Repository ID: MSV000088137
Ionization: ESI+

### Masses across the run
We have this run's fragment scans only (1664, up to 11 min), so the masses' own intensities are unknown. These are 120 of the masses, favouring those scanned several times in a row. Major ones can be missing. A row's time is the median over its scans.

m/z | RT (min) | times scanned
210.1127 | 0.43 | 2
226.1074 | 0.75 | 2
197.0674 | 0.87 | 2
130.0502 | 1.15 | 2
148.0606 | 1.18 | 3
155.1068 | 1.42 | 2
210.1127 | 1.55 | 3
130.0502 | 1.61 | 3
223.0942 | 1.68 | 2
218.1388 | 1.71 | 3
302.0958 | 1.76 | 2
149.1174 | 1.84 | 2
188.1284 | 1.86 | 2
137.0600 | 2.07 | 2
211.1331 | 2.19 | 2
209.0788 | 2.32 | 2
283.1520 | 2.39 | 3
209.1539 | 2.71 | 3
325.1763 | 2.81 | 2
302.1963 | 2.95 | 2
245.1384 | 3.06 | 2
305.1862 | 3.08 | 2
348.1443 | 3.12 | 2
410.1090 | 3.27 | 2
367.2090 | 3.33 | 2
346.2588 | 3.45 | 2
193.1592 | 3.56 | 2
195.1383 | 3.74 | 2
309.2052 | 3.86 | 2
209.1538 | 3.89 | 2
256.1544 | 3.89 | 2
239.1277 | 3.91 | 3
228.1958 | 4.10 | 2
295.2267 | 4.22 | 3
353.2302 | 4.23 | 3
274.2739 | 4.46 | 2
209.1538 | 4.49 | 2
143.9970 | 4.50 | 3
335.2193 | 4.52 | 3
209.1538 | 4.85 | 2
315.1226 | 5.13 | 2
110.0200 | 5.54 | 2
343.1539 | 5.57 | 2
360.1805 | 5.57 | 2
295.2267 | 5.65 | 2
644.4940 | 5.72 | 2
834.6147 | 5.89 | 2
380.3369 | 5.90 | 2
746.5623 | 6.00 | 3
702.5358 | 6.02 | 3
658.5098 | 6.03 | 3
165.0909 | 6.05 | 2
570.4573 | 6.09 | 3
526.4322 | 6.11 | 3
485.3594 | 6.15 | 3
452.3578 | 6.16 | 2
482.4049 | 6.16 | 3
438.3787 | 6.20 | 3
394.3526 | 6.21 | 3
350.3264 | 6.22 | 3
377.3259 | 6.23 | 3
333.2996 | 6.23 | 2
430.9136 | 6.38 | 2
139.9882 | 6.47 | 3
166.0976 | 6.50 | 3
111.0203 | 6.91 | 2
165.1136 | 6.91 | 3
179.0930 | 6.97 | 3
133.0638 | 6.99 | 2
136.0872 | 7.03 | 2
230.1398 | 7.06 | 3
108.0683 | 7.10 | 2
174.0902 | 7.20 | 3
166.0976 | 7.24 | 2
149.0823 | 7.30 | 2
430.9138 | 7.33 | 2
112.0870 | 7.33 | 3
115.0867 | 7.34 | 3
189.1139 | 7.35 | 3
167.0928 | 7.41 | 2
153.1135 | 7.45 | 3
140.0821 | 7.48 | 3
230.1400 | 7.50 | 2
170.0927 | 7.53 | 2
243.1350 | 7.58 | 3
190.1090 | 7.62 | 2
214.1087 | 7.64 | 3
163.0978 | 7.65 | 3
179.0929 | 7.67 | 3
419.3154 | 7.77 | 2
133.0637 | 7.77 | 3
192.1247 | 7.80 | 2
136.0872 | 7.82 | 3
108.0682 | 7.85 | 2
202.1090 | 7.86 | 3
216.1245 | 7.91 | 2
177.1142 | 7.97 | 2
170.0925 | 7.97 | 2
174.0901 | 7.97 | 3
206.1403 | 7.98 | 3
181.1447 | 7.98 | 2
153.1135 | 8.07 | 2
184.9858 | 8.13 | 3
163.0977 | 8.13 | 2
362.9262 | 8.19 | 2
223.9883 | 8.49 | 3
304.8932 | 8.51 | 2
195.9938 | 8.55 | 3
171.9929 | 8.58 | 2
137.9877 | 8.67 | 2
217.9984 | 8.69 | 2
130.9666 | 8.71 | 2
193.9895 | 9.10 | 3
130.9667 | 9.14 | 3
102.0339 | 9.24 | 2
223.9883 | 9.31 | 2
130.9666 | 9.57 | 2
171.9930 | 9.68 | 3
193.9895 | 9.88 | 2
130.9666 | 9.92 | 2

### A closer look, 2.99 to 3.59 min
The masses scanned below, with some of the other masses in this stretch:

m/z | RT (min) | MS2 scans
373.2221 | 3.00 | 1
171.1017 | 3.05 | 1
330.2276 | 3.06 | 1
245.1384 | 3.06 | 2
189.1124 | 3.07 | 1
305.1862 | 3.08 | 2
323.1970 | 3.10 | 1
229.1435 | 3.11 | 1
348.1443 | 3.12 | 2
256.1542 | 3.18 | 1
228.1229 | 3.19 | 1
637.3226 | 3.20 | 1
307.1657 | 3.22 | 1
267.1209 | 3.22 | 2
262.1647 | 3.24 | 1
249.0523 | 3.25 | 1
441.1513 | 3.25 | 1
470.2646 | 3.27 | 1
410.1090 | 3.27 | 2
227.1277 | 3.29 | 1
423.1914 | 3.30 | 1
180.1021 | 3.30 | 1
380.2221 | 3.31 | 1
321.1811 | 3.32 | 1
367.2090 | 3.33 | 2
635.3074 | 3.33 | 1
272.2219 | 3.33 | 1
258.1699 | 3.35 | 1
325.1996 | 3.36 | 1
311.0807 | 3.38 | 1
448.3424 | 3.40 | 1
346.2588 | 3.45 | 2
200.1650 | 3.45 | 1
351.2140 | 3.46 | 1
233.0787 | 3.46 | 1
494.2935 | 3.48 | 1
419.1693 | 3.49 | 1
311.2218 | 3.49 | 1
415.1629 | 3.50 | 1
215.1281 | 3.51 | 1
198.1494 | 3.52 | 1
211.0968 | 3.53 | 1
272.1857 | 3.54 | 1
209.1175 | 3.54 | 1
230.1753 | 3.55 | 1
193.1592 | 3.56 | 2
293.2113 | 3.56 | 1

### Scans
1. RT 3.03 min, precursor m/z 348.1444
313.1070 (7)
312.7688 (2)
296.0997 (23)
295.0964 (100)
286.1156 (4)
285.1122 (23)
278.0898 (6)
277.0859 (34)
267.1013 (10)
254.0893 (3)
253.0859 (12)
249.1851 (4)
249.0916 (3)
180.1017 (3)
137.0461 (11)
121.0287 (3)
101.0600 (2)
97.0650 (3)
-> Likely formula C18H18O6 ([M+NH4]+, ion C18H22NO6+).
Structure candidates for C18H18O6 [M+NH4]+, most likely first:
- O=C(O)CCc1ccc(Oc2cc(CCC(=O)O)ccc2O)cc1, p=0.09
- O=C(O)CCc1ccc(O)c(-c2cc(CCC(=O)O)ccc2O)c1, p=0.08
- O=C(O)CC(c1cccc(O)c1)C(CC(=O)O)c1cccc(O)c1 (in silico), p=0.03
- none of these, p=0.80
Peaks:
- 313.1070 C18H17O5+ (loss of H2O + NH3)
- 295.0964 C18H15O4+ (loss of 2 H2O + NH3)
- 285.1122 C17H17O4+ (loss of CH5NO2)
- 277.0859 C18H13O3+
- 267.1013 C17H15O3+
- 253.0859 C16H13O3+

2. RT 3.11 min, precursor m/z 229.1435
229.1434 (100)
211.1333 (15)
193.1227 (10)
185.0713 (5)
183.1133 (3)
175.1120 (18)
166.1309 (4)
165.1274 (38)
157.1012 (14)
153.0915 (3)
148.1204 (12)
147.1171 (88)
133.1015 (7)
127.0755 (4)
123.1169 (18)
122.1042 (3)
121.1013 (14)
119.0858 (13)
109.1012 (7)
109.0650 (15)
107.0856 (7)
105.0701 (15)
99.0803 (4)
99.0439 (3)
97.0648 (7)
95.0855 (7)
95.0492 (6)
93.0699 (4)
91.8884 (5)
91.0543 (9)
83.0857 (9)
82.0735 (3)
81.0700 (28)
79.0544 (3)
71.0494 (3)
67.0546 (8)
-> Tentative: FA 12:2;O2 (C12H20O4, [M+H]+).
Peaks:
- 229.1434 C12H21O4+ (precursor)
- 193.1227 C12H17O2+ (loss of 2 H2O)
- 175.1120 C12H15O+ (loss of 3 H2O)
- 165.1274 C11H17O+ (loss of CH2O2 + H2O)
- 157.1012 C12H13+
- 147.1171 C11H15+
- 133.1015 C10H13+
- 127.0755 C7H11O2+
- 123.1169 C9H15+
- 121.1013 C9H13+
- 119.0858 C9H11+
- 109.1012 C8H13+
- 109.0650 C7H9O+
- 107.0856 C8H11+
- 105.0701 C8H9+
- 99.0803 C6H11O+
- 97.0648 C6H9O+
- 95.0855 C7H11+
- 95.0492 C6H7O+
- 93.0699 C7H9+
- 91.0543 C7H7+
- 83.0857 C6H11+
- 81.0700 C6H9+
- 79.0544 C6H7+
- 71.0494 C4H7O+
- 67.0546 C5H7+

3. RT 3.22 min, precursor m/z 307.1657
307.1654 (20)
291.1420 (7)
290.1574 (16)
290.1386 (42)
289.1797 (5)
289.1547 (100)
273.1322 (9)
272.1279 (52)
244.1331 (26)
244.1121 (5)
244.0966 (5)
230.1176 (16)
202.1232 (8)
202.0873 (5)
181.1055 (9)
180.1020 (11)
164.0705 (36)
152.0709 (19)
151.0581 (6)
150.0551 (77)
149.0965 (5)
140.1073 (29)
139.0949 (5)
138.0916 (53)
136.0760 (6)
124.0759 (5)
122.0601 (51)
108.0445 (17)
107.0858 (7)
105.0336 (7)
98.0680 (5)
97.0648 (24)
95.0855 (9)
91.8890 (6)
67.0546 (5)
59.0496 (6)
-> Composition C16H23N2O4+; not identified further.
Peaks:
- 307.1654 C16H23N2O4+ (precursor)
- 290.1386 C16H20NO4+ (loss of NH3)
- 289.1547 C16H21N2O3+ (loss of H2O)
- 272.1279 C16H18NO3+ (loss of H2O + NH3)
- 244.1331 C15H18NO2+ (loss of CH5NO2)
- 244.0966 C14H14NO3+
- 230.1176 C14H16NO2+ (loss of C2H7NO2)
- 202.1232 C13H16NO+
- 202.0873 C12H12NO2+
- 180.1020 C10H14NO2+
- 164.0705 C9H10NO2+
- 152.0709 C8H10NO2+
- 150.0551 C8H8NO2+
- 149.0965 C10H13O+
- 140.1073 C8H14NO+
- 138.0916 C8H12NO+
- 136.0760 C8H10NO+
- 124.0759 C7H10NO+
- 122.0601 C7H8NO+
- 108.0445 C6H6NO+
- 107.0858 C8H11+
- 105.0336 C7H5O+
- 97.0648 C6H9O+
- 95.0855 C7H11+
- 67.0546 C5H7+
- 59.0496 C3H7O+

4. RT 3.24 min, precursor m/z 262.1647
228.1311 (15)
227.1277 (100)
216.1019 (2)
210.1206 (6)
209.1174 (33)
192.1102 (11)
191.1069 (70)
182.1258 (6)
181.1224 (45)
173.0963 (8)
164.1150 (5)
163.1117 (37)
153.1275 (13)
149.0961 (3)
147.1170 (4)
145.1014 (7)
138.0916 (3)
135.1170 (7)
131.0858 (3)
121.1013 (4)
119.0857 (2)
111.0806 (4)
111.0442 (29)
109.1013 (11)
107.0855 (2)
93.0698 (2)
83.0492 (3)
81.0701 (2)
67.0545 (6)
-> Likely formula C12H20O5 ([M+NH4]+, ion C12H24NO5+).
Peaks:
- 227.1277 C12H19O4+ (loss of H2O + NH3)
- 209.1174 C12H17O3+ (loss of 2 H2O + NH3)
- 191.1069 C12H15O2+
- 181.1224 C11H17O2+
- 173.0963 C12H13O+
- 163.1117 C11H15O+
- 153.1275 C10H17O+
- 147.1170 C11H15+
- 145.1014 C11H13+
- 135.1170 C10H15+
- 111.0806 C7H11O+
- 111.0442 C6H7O2+
- 109.1013 C8H13+
- 67.0545 C5H7+

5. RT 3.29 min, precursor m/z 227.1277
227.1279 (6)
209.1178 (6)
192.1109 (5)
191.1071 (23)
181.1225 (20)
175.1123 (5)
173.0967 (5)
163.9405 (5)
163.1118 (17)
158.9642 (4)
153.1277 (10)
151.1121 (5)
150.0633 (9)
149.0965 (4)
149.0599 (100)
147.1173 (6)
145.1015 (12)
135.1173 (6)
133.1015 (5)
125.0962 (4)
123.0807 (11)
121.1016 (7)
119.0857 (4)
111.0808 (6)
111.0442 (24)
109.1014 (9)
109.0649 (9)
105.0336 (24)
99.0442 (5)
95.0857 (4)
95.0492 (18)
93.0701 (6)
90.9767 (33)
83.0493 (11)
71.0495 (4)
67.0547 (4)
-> Appears at about the same time as scan 4, and the two masses fit one molecule, C12H20O5, as [M+NH4]+ there and [M+H-H2O]+ here. That would make the ion C12H19O4+.
Peaks:
- 227.1279 C12H19O4+ (precursor)
- 209.1178 C12H17O3+ (loss of H2O)
- 191.1071 C12H15O2+ (loss of 2 H2O)
- 181.1225 C11H17O2+ (loss of CH2O2)
- 173.0967 C12H13O+ (loss of 3 H2O)
- 163.1118 C11H15O+ (loss of CH2O2 + H2O)
- 153.1277 C10H17O+ (loss of C2H2O3)
- 151.1121 C10H15O+ (loss of C2H4O3)
- 149.0965 C10H13O+ (loss of C2H6O3)
- 149.0599 C9H9O2+
- 147.1173 C11H15+ (loss of CH4O4)
- 145.1015 C11H13+
- 135.1173 C10H15+ (loss of C2H4O4)
- 133.1015 C10H13+ (loss of C2H6O4)
- 123.0807 C8H11O+
- 121.1016 C9H13+
- 111.0808 C7H11O+
- 111.0442 C6H7O2+
- 109.1014 C8H13+
- 109.0649 C7H9O+
- 105.0336 C7H5O+
- 99.0442 C5H7O2+
- 95.0492 C6H7O+
- 93.0701 C7H9+
- 83.0493 C5H7O+
- 67.0547 C5H7+

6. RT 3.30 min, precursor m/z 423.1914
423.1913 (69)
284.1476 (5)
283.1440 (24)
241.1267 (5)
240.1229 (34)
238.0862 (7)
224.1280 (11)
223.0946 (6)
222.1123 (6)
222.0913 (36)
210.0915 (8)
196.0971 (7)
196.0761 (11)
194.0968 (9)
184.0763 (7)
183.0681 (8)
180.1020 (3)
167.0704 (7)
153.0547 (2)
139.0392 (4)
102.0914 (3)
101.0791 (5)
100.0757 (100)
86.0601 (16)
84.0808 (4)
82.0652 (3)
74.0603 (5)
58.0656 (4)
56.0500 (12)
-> Tentatively COc1cc(O)ccc1OCCNCC(O)COc1cccc2[nH]c3ccccc3c12 or a related isomer (C24H26N2O5, [M+H]+). Class: Indoles and derivatives.
Structure candidates for C24H26N2O5 [M+H]+, most likely first:
- COc1cc(O)ccc1OCCNCC(O)COc1cccc2[nH]c3ccccc3c12, p=0.42
- COc1ccc(O)cc1OCCNCC(O)COc1cccc2[nH]c3ccccc3c12, p=0.21
- COc1ccccc1OCCNCC(O)COc1ccc(O)c2[nH]c3ccccc3c12, p=0.04
- none of these, p=0.33
Peaks:
- 423.1913 C24H27N2O5+ (precursor)
- 283.1440 C17H19N2O2+
- 240.1229 C12H18NO4+
- 238.0862 C15H12NO2+
- 224.1280 C12H18NO3+
- 222.1123 C12H16NO3+
- 222.0913 C15H12NO+
- 210.0915 C14H12NO+
- 196.0971 C10H14NO3+
- 196.0761 C13H10NO+
- 194.0968 C14H12N+
- 184.0763 C12H10NO+
- 167.0704 C9H11O3+
- 100.0757 C5H10NO+
- 86.0601 C4H8NO+
- 84.0808 C5H10N+
- 74.0603 C3H8NO+
- 56.0500 C3H6N+

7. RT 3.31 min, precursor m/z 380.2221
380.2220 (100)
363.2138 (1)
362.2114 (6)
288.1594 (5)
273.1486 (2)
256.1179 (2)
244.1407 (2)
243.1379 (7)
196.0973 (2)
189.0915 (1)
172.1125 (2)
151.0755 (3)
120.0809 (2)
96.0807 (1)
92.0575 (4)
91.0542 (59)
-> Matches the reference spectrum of donepezil. Formula C24H29NO3, ion [M+H]+, structure COc1cc2c(cc1OC)C(=O)C(CC1CCN(Cc3ccccc3)CC1)C2.
Peaks:
- 380.2220 C24H30NO3+ (precursor)
- 362.2114 C24H28NO2+ (loss of H2O)
- 288.1594 C17H22NO3+ (piece *N1CCC(CC2Cc3cc(OC)c(OC)cc3C2=O)CC1)
- 273.1486 C17H21O3+
- 243.1379 C16H19O2+
- 189.0915 C12H13O2+
- 172.1125 C12H14N+
- 151.0755 C9H11O2+
- 120.0809 C8H10N+
- 96.0807 C6H10N+
- 91.0542 C7H7+ benzyl/tropylium

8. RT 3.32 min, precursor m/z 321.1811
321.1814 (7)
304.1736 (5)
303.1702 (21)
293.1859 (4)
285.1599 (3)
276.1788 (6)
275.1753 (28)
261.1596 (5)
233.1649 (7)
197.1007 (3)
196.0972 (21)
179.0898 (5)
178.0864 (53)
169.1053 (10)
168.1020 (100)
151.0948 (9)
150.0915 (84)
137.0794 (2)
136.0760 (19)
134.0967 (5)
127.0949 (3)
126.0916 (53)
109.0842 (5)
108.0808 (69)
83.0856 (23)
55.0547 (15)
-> Likely formula C17H24N2O4 ([M+H]+, ion C17H25N2O4+).
Peaks:
- 321.1814 C17H25N2O4+ (precursor)
- 303.1702 C17H23N2O3+ (loss of H2O)
- 293.1859 C16H25N2O3+ (loss of CO)
- 275.1753 C16H23N2O2+ (loss of CH2O2)
- 261.1596 C15H21N2O2+ (loss of C2H4O2)
- 233.1649 C14H21N2O+ (loss of C3H4O3)
- 196.0972 C10H14NO3+
- 178.0864 C10H12NO2+
- 168.1020 C9H14NO2+
- 150.0915 C9H12NO+
- 136.0760 C8H10NO+
- 134.0967 C9H12N+
- 126.0916 C7H12NO+
- 108.0808 C7H10N+
- 83.0856 C6H11+
- 55.0547 C4H7+

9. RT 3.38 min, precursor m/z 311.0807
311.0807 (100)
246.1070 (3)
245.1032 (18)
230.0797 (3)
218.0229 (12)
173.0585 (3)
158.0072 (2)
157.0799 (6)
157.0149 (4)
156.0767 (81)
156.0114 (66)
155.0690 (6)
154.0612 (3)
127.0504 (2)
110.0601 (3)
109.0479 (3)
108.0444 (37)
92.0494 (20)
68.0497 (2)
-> Putatively Sulfadimethoxine (C12H14N4O4S, [M+H]+): COc1cc(NS(=O)(=O)c2ccc(N)cc2)nc(OC)n1 Alternative with the same formula: Sulfadoxine (COc1ncnc(NS(=O)(=O)c2ccc(N)cc2)c1OC).
Peaks:
- 311.0807 C12H15N4O4S+ (precursor)
- 245.1032 C12H13N4O2+ (loss of H2O2S)
- 218.0229 C6H8N3O4S+ (loss of C6H7N)
- 156.0767 C6H10N3O2+
- 156.0114 C6H6NO2S+
- 154.0612 C6H8N3O2+
- 127.0504 C5H7N2O2+
- 110.0601 C6H8NO+
- 108.0444 C6H6NO+
- 92.0494 C6H6N+

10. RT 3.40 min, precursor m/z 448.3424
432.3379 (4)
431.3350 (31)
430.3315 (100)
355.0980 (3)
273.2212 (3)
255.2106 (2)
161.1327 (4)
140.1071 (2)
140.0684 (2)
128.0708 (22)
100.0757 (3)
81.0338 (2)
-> Composition C27H46NO4+; not identified further. Class: Steroids and steroid derivatives.
Peaks:
- 430.3315 C27H44NO3+ (loss of H2O)
- 128.0708 C6H10NO2+

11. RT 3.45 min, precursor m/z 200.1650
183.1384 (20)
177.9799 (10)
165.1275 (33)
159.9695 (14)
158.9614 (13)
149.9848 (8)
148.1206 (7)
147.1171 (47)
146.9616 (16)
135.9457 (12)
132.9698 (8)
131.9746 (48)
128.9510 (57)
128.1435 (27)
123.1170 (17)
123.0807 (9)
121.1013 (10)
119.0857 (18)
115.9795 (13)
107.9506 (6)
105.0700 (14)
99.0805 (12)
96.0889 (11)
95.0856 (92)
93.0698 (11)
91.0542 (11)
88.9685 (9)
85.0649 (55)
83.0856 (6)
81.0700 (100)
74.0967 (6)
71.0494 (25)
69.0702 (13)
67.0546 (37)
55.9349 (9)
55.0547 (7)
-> Composition C11H22NO2+; not identified further.
Peaks:
- 183.1384 C11H19O2+ (loss of NH3)
- 165.1275 C11H17O+ (loss of H2O + NH3)
- 147.1171 C11H15+ (loss of 2 H2O + NH3)
- 123.1170 C9H15+ (loss of C2H7NO2)
- 123.0807 C8H11O+
- 121.1013 C9H13+
- 119.0857 C9H11+
- 105.0700 C8H9+
- 99.0805 C6H11O+
- 95.0856 C7H11+
- 93.0698 C7H9+
- 91.0542 C7H7+
- 85.0649 C5H9O+
- 83.0856 C6H11+
- 81.0700 C6H9+
- 71.0494 C4H7O+
- 69.0702 C5H9+
- 67.0546 C5H7+
- 55.0547 C4H7+

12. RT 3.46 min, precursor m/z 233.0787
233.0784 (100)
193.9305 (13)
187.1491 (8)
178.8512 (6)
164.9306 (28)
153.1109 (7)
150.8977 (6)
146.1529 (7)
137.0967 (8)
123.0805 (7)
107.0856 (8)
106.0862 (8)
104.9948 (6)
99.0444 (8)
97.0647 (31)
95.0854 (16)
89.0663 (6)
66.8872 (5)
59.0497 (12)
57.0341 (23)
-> [M+Na]+ of C11H14O4; best candidate, uncertain: Dimethyl carbate, COC(=O)C1C2C=CC(C2)C1C(=O)OC. A better scan would help confirm this.
Structure candidates for C11H14O4 [M+Na]+, most likely first:
- Dimethyl carbate, COC(=O)C1C2C=CC(C2)C1C(=O)OC, p=0.53
- none of these, p=0.47
Peaks:
- 233.0784 C11H14NaO4+ (precursor)
- 137.0967 C9H13O+ (loss of C2HNaO3)
- 123.0805 C8H11O+
- 107.0856 C8H11+
- 104.9948 C4H2NaO2+
- 99.0444 C5H7O2+
- 97.0647 C6H9O+
- 95.0854 C7H11+
- 59.0497 C3H7O+
- 57.0341 C3H5O+

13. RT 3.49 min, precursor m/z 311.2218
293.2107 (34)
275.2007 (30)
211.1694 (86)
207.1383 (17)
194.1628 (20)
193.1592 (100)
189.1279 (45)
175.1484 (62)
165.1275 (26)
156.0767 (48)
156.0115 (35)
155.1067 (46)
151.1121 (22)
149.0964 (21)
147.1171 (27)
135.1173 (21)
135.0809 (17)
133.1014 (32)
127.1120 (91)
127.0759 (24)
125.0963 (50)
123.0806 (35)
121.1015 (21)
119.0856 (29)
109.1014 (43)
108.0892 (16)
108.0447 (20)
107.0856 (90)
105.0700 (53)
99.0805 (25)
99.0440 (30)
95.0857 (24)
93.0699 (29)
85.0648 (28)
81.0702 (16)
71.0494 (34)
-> Composition C18H31O4+; not identified further.
Peaks:
- 293.2107 C18H29O3+ (loss of H2O)
- 275.2007 C18H27O2+ (loss of 2 H2O)
- 211.1694 C13H23O2+
- 207.1383 C13H19O2+
- 193.1592 C13H21O+
- 175.1484 C13H19+
- 165.1275 C11H17O+
- 155.1067 C9H15O2+
- 151.1121 C10H15O+
- 149.0964 C10H13O+
- 147.1171 C11H15+
- 135.1173 C10H15+
- 135.0809 C9H11O+
- 133.1014 C10H13+
- 127.1120 C8H15O+
- 127.0759 C7H11O2+
- 125.0963 C8H13O+
- 123.0806 C8H11O+
- 121.1015 C9H13+
- 119.0856 C9H11+
- 109.1014 C8H13+
- 107.0856 C8H11+
- 105.0700 C8H9+
- 99.0805 C6H11O+
- 99.0440 C5H7O2+
- 95.0857 C7H11+
- 93.0699 C7H9+
- 85.0648 C5H9O+
- 81.0702 C6H9+
- 71.0494 C4H7O+

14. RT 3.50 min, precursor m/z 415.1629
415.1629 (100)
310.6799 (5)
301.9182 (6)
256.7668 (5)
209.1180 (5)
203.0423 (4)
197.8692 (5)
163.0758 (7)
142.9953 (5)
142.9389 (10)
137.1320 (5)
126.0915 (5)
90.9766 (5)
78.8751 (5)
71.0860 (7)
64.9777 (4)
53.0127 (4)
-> Composition C23H24N2NaO4+; not identified further. Another ion of the same compound would help confirm this.

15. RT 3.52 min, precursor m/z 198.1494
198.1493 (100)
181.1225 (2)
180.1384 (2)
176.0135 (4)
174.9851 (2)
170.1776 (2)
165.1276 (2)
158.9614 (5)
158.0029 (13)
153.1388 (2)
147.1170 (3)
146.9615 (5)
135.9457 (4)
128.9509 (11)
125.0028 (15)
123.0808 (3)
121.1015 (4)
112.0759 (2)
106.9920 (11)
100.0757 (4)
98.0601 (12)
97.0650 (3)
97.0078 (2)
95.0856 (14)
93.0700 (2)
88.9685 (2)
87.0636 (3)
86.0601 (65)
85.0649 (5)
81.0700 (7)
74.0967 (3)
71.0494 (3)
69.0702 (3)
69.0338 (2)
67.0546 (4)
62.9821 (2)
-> Composition C11H20NO2+; not identified further.
Peaks:
- 198.1493 C11H20NO2+ (precursor)
- 123.0808 C8H11O+ (loss of C3H9NO)
- 121.1015 C9H13+ (loss of C2H7NO2)
- 100.0757 C5H10NO+ (loss of C6H10O)
- 98.0601 C5H8NO+
- 97.0650 C6H9O+
- 95.0856 C7H11+
- 86.0601 C4H8NO+
- 85.0649 C5H9O+
- 81.0700 C6H9+
- 74.0967 C4H12N+
- 71.0494 C4H7O+
- 67.0546 C5H7+

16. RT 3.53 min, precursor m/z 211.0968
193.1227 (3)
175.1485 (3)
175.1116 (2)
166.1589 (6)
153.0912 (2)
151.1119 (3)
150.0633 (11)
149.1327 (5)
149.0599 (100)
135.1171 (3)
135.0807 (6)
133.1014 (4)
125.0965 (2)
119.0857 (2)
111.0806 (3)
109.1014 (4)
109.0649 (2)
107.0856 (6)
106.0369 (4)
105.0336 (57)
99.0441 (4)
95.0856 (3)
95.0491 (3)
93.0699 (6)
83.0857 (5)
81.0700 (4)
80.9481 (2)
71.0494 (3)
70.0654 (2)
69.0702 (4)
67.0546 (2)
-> Elutes with scan 12, and together they fit one molecule, C11H14O4, as [M+Na]+ there and [M+H]+ here. The ion is then C11H15O4+.
Structure candidates for C11H14O4 [M+H]+, most likely first:
- 2-(2-Hydroxyethoxy)ethyl benzoate, O=C(OCCOCCO)c1ccccc1, p=0.52
- none of these, p=0.48
Peaks:
- 149.0599 C9H9O2+ (loss of C2H6O2)
- 135.0807 C9H11O+ (loss of C2H4O3)
- 109.1014 C8H13+
- 107.0856 C8H11+
- 105.0336 C7H5O+
- 99.0441 C5H7O2+
- 93.0699 C7H9+
- 83.0857 C6H11+
- 69.0702 C5H9+

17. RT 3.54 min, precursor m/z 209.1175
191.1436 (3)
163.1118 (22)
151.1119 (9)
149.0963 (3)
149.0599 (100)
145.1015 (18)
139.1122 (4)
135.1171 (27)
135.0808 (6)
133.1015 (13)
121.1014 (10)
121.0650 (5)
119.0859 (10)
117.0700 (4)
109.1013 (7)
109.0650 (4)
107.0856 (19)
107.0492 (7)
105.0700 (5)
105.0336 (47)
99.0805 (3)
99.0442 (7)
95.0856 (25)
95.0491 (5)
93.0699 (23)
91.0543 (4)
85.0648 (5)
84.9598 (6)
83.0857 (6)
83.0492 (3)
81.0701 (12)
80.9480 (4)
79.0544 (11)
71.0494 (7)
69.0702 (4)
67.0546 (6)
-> Composition C12H17O3+; not identified further.
Peaks:
- 163.1118 C11H15O+ (loss of CH2O2)
- 151.1119 C10H15O+ (loss of C2H2O2)
- 149.0599 C9H9O2+ (loss of C3H8O)
- 145.1015 C11H13+ (loss of CH2O2 + H2O)
- 135.1171 C10H15+ (loss of C2H2O3)
- 135.0808 C9H11O+ (loss of C3H6O2)
- 133.1015 C10H13+ (loss of C2H4O3)
- 121.1014 C9H13+ (loss of C3H4O3)
- 121.0650 C8H9O+ (loss of C4H8O2)
- 119.0859 C9H11+ (loss of C3H6O3)
- 109.1013 C8H13+
- 107.0856 C8H11+
- 107.0492 C7H7O+
- 105.0700 C8H9+
- 105.0336 C7H5O+
- 99.0442 C5H7O2+
- 95.0856 C7H11+
- 95.0491 C6H7O+
- 93.0699 C7H9+
- 91.0543 C7H7+
- 85.0648 C5H9O+
- 83.0857 C6H11+
- 81.0701 C6H9+
- 79.0544 C6H7+
- 71.0494 C4H7O+
- 69.0702 C5H9+
- 67.0546 C5H7+

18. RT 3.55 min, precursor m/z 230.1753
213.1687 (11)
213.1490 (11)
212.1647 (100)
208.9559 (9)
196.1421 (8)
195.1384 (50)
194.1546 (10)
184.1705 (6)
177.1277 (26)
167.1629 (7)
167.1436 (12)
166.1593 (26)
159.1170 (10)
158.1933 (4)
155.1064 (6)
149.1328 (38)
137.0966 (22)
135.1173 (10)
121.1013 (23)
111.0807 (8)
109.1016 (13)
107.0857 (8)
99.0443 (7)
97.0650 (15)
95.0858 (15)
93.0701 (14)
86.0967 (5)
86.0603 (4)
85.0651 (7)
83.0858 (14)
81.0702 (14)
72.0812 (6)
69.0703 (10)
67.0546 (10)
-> Likely formula C12H23NO3 ([M+H]+, ion C12H24NO3+). Class: Fatty Acyls.
Structure candidates for C12H23NO3 [M+H]+, most likely first:
- 12-amino-12-oxododecanoic acid, NC(=O)CCCCCCCCCCC(=O)O (in silico), p=0.21
- none of these, p=0.79
Peaks:
- 213.1490 C12H21O3+ (loss of NH3)
- 212.1647 C12H22NO2+ (loss of H2O)
- 195.1384 C12H19O2+ (loss of H2O + NH3)
- 194.1546 C12H20NO+ (loss of 2 H2O)
- 184.1705 C11H22NO+ (loss of CH2O2)
- 177.1277 C12H17O+ (loss of 2 H2O + NH3)
- 167.1436 C11H19O+ (loss of CH5NO2)
- 166.1593 C11H20N+ (loss of CH2O2 + H2O)
- 159.1170 C12H15+
- 155.1064 C9H15O2+ (loss of C3H9NO)
- 149.1328 C11H17+
- 137.0966 C9H13O+
- 135.1173 C10H15+
- 121.1013 C9H13+
- 111.0807 C7H11O+
- 109.1016 C8H13+
- 107.0857 C8H11+
- 99.0443 C5H7O2+
- 97.0650 C6H9O+
- 95.0858 C7H11+
- 93.0701 C7H9+
- 86.0967 C5H12N+
- 86.0603 C4H8NO+
- 85.0651 C5H9O+
- 83.0858 C6H11+
- 81.0702 C6H9+
- 72.0812 C4H10N+
- 69.0703 C5H9+
- 67.0546 C5H7+

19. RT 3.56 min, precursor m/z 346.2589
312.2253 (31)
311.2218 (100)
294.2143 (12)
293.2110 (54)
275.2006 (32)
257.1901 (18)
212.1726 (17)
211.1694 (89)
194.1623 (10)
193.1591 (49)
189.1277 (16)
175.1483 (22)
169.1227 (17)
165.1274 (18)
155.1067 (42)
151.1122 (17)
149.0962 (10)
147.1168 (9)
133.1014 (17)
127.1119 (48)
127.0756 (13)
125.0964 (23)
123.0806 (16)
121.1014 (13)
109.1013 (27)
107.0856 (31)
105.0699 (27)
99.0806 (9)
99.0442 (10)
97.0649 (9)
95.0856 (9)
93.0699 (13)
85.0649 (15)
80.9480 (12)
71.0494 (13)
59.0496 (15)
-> Likely formula C18H32O5 ([M+NH4]+, ion C18H36NO5+).
Peaks:
- 311.2218 C18H31O4+ (loss of H2O + NH3)
- 293.2110 C18H29O3+ (loss of 2 H2O + NH3)
- 275.2006 C18H27O2+
- 257.1901 C18H25O+
- 211.1694 C13H23O2+
- 189.1277 C13H17O+
- 175.1483 C13H19+
- 169.1227 C10H17O2+
- 165.1274 C11H17O+
- 155.1067 C9H15O2+
- 151.1122 C10H15O+
- 149.0962 C10H13O+
- 147.1168 C11H15+
- 133.1014 C10H13+
- 127.1119 C8H15O+
- 127.0756 C7H11O2+
- 125.0964 C8H13O+
- 123.0806 C8H11O+
- 121.1014 C9H13+
- 109.1013 C8H13+
- 107.0856 C8H11+
- 105.0699 C8H9+
- 99.0806 C6H11O+
- 99.0442 C5H7O2+
- 97.0649 C6H9O+
- 95.0856 C7H11+
- 93.0699 C7H9+
- 85.0649 C5H9O+
- 71.0494 C4H7O+
- 59.0496 C3H7O+

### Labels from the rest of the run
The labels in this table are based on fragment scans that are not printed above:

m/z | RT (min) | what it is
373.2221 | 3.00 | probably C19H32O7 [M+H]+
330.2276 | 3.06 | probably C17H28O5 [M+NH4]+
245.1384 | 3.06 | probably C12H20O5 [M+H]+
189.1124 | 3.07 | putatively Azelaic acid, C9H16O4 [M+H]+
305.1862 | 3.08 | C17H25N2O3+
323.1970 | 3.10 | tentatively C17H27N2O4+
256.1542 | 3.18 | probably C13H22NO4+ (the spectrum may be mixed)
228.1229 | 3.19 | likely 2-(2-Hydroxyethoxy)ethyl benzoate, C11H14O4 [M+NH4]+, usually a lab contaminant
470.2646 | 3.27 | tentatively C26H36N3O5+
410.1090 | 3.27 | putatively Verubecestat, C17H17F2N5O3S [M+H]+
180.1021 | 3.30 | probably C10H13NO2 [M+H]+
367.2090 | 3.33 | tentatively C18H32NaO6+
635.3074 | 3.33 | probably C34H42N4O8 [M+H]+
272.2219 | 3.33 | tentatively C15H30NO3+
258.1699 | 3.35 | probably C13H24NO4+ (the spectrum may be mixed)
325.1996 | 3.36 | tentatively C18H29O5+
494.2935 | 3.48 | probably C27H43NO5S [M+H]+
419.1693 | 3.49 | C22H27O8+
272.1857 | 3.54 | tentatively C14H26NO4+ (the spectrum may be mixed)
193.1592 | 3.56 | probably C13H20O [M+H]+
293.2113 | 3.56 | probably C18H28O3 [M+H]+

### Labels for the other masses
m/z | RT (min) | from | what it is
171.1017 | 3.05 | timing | probably [M+H-H2O]+ of the molecule that gives 189.1124 (putatively Azelaic acid)
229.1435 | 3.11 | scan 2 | tentatively FA 12:2;O2 or an isomer, C12H20O4 [M+H]+
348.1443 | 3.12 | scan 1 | probably C18H18O6 [M+NH4]+
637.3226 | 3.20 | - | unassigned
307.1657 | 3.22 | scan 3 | C16H23N2O4+
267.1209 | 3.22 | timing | probably [M+Na]+ of the molecule that gives 262.1647 (C12H20O5)
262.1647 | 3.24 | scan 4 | probably C12H20O5 [M+NH4]+
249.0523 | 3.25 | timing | probably [M+K]+ of the molecule that gives 228.1229 (likely 2-(2-Hydroxyethoxy)ethyl benzoate), usually a lab contaminant
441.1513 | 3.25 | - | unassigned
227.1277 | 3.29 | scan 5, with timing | probably [M+H-H2O]+ of the molecule that gives 262.1647 (C12H20O5)
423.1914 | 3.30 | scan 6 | tentatively COc1cc(O)ccc1OCCNCC(O)COc1cccc2[nH]c3ccccc3c12 or an isomer, C24H26N2O5 [M+H]+
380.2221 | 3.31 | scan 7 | putatively donepezil, C24H29NO3 [M+H]+
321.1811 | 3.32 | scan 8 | probably C17H24N2O4 [M+H]+
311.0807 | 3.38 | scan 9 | putatively Sulfadimethoxine or an isomer, C12H14N4O4S [M+H]+, often an added standard
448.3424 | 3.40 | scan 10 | C27H46NO4+
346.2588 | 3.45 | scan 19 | probably C18H32O5 [M+NH4]+
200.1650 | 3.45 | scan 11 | C11H22NO2+
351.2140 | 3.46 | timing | probably [M+Na]+ of the molecule that gives 346.2588 (C18H32O5)
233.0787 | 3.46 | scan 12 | tentatively Dimethyl carbate, C11H14O4 [M+Na]+
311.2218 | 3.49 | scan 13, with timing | probably [M+H-H2O]+ of the molecule that gives 346.2588 (C18H32O5)
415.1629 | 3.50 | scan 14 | probably C23H24N2NaO4+
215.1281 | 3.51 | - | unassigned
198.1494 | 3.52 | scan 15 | C11H20NO2+
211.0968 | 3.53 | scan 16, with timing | probably [M+H]+ of the molecule that gives 233.0787 (tentatively Dimethyl carbate)
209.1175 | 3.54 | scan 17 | C12H17O3+
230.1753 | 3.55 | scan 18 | probably C12H23NO3 [M+H]+

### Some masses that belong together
- At 3.07 min, 2 masses probably come from one molecule, putatively Azelaic acid (C9H16O4): 189.1124 [M+H]+ and 171.1017 [M+H-H2O]+.
- At 3.19 min, 2 masses probably come from one molecule, likely 2-(2-Hydroxyethoxy)ethyl benzoate (C11H14O4), usually a lab contaminant: 228.1229 [M+NH4]+ and 249.0523 [M+K]+.
- At 3.24 min, 3 masses probably come from one molecule, C12H20O5: 262.1647 [M+NH4]+, 267.1209 [M+Na]+ and 227.1277 [M+H-H2O]+.
- At 3.45 min, 3 masses probably come from one molecule, C18H32O5: 346.2588 [M+NH4]+, 351.2140 [M+Na]+ and 311.2218 [M+H-H2O]+.
- At 3.46 min, 2 masses probably come from one molecule, tentatively Dimethyl carbate (C11H14O4): 233.0787 [M+Na]+ and 211.0968 [M+H]+.